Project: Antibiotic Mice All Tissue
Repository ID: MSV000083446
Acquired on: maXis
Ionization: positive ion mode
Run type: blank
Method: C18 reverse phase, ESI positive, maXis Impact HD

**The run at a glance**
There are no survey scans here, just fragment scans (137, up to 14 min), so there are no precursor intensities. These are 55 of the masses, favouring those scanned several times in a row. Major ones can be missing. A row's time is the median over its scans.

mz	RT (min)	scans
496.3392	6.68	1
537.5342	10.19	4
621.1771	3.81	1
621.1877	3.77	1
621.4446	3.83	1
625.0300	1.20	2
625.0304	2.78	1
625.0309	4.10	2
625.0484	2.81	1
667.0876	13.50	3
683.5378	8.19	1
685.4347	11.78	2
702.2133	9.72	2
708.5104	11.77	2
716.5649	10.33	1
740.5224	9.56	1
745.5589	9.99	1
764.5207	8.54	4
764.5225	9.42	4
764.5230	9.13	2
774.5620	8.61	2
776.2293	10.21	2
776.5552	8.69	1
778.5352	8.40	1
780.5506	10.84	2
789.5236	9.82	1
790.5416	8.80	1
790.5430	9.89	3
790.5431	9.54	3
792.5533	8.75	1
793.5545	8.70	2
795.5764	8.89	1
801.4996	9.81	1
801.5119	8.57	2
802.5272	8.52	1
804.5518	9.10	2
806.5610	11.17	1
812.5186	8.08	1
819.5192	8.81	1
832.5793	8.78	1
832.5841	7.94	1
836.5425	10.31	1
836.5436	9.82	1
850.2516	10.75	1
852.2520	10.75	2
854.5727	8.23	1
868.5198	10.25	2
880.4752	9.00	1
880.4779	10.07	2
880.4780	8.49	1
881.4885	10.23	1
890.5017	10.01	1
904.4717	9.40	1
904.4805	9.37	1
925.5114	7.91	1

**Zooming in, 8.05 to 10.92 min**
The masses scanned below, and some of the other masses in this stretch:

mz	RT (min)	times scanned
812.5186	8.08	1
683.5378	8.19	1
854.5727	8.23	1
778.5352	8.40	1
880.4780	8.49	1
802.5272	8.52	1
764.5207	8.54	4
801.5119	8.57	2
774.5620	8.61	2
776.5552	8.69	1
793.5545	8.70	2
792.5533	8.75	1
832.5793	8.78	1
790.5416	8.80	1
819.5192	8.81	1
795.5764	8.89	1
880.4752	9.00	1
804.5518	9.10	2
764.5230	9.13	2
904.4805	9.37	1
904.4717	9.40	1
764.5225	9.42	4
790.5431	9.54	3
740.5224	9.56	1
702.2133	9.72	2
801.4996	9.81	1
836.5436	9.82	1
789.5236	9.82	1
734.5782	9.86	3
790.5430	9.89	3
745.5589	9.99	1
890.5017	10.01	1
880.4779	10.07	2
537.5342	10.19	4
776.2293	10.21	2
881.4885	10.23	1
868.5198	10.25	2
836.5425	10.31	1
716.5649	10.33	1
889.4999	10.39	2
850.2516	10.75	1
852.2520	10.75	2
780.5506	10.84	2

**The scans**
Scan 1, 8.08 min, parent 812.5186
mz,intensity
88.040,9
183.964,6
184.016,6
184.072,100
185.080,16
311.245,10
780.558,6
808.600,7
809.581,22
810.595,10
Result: Ion formula probably C47H75NO8P+. Confidence 0.56.
Peak formulas, by exact mass:
  88.040 = C3H6NO2+
  183.964 = C2H3NO7P+
  184.016 = C7H7NO3P+
  185.080 = C9H13O4+

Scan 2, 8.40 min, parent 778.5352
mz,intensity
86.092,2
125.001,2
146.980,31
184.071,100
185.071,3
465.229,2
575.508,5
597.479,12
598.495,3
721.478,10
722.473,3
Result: Ion formula probably C44H77NO8P+. Confidence 0.90. Likely class: Glycerophospholipids.
Peak formulas, by exact mass:
  721.478 = C41H70O8P+ loss of C3H7N

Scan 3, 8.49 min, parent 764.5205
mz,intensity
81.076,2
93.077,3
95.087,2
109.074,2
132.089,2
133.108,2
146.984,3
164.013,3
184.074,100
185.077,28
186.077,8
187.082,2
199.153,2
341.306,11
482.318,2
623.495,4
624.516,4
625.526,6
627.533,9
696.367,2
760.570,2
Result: Ion formula probably C43H75NO8P+.
Peak formulas, by exact mass:
  627.533 = C41H71O4+ loss of C2H4NO4P

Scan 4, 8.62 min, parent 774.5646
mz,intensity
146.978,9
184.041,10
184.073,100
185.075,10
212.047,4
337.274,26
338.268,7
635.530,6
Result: A weak lead: PC 34:2;O, C42H80NO9P, [M+H]+. Confidence 0.62.
Peak formulas, by exact mass:
  212.047 = C9H11NO3P+
  337.274 = C21H37O3+
  338.268 = C20H36NO3+

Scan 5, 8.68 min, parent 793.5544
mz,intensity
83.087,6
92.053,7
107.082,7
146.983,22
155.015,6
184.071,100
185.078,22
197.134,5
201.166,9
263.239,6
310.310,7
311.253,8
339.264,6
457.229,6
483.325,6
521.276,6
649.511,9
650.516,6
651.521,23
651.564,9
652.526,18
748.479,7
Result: Ion formula probably C45H79NO8P+.

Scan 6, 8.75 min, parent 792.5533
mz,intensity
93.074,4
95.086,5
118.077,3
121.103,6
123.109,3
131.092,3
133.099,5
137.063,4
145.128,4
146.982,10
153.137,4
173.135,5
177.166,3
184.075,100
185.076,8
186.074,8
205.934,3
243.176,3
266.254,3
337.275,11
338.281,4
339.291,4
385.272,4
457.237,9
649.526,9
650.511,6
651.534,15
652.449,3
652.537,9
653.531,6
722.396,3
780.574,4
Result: Ion formula probably C45H79NO8P+. Confidence 0.87. Likely class: Glycerophospholipids.
Peak formulas, by exact mass:
  95.086 = C7H11+
  186.074 = C8H12NO4+
  337.275 = C21H37O3+
  457.237 = C23H38O7P+
  651.534 = C43H71O4+ loss of C2H8NO4P

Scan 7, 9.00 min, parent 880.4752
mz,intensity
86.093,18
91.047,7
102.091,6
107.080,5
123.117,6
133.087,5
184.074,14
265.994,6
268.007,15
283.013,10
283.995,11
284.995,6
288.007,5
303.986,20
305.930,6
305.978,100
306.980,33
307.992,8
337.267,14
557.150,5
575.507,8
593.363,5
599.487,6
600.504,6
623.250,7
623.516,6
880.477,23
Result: Small ions: 123.117 C9H15+, 107.080 C3H11N2O2+.

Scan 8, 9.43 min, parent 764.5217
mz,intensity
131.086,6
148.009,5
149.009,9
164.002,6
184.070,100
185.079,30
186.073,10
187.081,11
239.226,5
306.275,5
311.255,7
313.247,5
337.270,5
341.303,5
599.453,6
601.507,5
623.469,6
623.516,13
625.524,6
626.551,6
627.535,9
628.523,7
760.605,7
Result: Ion formula probably C43H75NO8P+.

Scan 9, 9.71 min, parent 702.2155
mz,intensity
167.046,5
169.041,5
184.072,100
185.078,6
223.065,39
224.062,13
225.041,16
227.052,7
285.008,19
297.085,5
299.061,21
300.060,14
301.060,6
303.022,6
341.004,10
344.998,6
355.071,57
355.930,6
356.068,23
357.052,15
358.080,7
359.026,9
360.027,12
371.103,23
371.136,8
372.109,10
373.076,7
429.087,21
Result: Likely siloxane background ion. Confidence 0.95.

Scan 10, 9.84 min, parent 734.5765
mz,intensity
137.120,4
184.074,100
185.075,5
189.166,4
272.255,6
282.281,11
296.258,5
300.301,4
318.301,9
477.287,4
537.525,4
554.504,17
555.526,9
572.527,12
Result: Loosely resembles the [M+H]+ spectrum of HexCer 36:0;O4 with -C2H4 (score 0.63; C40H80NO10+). Mass differences fit C6H10O5 to 572.527.

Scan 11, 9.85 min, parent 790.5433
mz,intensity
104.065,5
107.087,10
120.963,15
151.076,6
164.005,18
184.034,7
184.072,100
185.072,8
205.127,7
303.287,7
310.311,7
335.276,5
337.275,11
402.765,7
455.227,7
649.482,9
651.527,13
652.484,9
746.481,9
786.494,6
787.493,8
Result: Ion formula probably C45H77NO8P+. This scan alone may not settle the call. Confidence 0.73.
Peak formulas, by exact mass:
  151.076 = C9H11O2+
  303.287 = C18H39O3+
  310.311 = C20H40NO+
  335.276 = C18H39O5+
  652.484 = C41H67NO3P+ loss of C4H10O5

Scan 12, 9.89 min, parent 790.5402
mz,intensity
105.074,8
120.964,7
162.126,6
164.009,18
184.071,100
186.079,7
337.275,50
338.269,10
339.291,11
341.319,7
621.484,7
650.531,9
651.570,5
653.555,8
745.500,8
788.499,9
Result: Ion formula probably C45H77NO8P+.

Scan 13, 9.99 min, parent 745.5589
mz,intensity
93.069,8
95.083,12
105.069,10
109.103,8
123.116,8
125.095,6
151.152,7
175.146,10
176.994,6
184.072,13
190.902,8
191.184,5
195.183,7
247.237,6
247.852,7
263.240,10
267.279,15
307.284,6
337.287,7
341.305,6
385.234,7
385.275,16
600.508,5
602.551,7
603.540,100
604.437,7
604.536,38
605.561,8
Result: Mass differences fit C2H8NO4P to 604.536. Small ions: 93.069 C7H9+.

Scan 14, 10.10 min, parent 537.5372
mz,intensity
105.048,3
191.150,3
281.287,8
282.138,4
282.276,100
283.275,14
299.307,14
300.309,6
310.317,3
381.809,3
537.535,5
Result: Ion formula probably C34H69N2O2+. Much of the strong signal is not assigned to this ion.

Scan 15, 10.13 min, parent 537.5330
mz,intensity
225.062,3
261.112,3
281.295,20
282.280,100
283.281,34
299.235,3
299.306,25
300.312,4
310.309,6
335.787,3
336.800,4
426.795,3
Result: Tentatively N-[2-(hexadecanoylamino)ethyl]hexadecanamide, CCCCCCCCCCCCCCCC(=O)NCCNC(=O)CCCCCCCCCCCCCCC or a related isomer (C34H68N2O2, [M+H]+). Confidence 0.67. Likely class: Fatty Acyls.
Peak formulas, by exact mass:
  281.295 = C18H37N2+
  282.280 = C18H36NO+
  299.306 = C18H39N2O+
  310.309 = C20H40NO+

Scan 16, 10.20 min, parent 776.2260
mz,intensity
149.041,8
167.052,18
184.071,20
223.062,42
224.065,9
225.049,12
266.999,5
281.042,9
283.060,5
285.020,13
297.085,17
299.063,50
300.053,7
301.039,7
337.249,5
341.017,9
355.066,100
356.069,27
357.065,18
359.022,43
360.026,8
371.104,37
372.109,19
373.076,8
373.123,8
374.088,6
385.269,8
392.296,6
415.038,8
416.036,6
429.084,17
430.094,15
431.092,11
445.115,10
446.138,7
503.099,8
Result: Likely siloxane background ion. Confidence 0.95.

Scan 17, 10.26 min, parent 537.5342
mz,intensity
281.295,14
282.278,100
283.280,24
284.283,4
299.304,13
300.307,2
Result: Tentatively N-[2-(hexadecanoylamino)ethyl]hexadecanamide, CCCCCCCCCCCCCCCC(=O)NCCNC(=O)CCCCCCCCCCCCCCC or a related isomer (C34H68N2O2, [M+H]+). Confidence 0.68. Likely class: Fatty Acyls.
Peak formulas, by exact mass:
  281.295 = C18H37N2+
  282.278 = C18H36NO+
  299.304 = C18H39N2O+

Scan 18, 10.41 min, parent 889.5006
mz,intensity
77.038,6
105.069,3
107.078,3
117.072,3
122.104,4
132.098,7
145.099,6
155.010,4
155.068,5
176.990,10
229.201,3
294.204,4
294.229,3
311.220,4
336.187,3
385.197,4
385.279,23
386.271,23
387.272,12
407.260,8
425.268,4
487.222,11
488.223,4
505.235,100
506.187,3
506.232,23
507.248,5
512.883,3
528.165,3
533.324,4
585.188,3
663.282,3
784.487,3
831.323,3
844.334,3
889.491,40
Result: Ion formula probably C50H75NaO10P+. This ion alone may not settle the call. Confidence 0.61.
Peak formulas, by exact mass:
  77.038 = C6H5+
  155.068 = C6H12NaO3+
  407.260 = C27H35O3+
  889.491 = C50H75NaO10P+ precursor

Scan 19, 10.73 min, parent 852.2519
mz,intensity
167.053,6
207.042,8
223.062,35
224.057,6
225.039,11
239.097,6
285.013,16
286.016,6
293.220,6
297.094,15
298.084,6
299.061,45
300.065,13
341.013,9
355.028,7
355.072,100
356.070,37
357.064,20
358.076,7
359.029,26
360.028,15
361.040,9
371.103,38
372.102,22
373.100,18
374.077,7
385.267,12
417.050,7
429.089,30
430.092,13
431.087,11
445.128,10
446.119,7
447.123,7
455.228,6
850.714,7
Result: Likely siloxane background ion. Confidence 0.95.

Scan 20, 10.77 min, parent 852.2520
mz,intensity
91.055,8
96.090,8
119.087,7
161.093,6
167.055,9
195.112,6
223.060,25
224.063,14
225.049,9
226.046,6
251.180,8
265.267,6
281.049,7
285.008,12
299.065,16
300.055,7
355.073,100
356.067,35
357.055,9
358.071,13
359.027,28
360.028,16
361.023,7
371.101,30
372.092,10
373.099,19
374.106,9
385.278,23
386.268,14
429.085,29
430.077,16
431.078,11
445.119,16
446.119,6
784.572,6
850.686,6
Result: Likely siloxane background ion. Confidence 0.95.

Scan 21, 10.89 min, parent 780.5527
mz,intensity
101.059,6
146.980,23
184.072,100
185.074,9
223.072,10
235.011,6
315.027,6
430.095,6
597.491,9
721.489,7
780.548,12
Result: Likely formula C44H78NO8P ([M+H]+, ion C44H79NO8P+). Confidence 0.87. Likely class: Glycerophospholipids.
Peak formulas, by exact mass:
  101.059 = C5H9O2+
  223.072 = C8H16O5P+
  780.548 = C44H79NO8P+ precursor

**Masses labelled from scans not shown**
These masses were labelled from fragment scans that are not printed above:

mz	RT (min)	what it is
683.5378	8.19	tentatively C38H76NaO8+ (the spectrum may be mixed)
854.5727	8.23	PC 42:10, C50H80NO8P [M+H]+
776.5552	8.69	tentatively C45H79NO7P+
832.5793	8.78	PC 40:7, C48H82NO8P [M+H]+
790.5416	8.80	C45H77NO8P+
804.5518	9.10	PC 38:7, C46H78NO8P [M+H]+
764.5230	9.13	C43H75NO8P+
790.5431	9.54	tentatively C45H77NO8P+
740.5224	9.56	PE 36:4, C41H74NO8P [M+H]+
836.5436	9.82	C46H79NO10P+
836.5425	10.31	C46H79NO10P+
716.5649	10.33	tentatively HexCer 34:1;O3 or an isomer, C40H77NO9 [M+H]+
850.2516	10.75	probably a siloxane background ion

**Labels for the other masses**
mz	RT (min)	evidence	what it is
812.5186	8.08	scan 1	tentatively C47H75NO8P+
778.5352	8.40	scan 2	tentatively C44H77NO8P+
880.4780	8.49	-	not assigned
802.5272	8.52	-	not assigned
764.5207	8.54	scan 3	tentatively C43H75NO8P+
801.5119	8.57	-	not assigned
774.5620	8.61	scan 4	tentatively PC 34:2;O, C42H80NO9P [M+H]+
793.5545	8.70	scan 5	perhaps an isotope peak of C45H79NO8P+
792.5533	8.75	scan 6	tentatively C45H79NO8P+
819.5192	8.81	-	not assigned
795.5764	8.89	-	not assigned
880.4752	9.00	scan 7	not assigned
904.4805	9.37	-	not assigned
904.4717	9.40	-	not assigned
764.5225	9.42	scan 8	tentatively C43H75NO8P+
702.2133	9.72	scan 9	probably a siloxane background ion
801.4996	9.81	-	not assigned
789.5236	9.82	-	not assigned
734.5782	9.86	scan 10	not assigned
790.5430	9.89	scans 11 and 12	tentatively C45H77NO8P+
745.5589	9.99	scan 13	not assigned
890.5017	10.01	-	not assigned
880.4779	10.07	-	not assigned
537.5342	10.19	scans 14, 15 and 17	tentatively N-[2-(hexadecanoylamino)ethyl]hexadecanamide or an isomer, C34H68N2O2 [M+H]+, usually a lab contaminant
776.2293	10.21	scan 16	probably a siloxane background ion
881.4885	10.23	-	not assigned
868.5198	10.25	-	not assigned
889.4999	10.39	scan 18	tentatively C50H75NaO10P+
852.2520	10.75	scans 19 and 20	probably a siloxane background ion
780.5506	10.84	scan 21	probably C44H78NO8P [M+H]+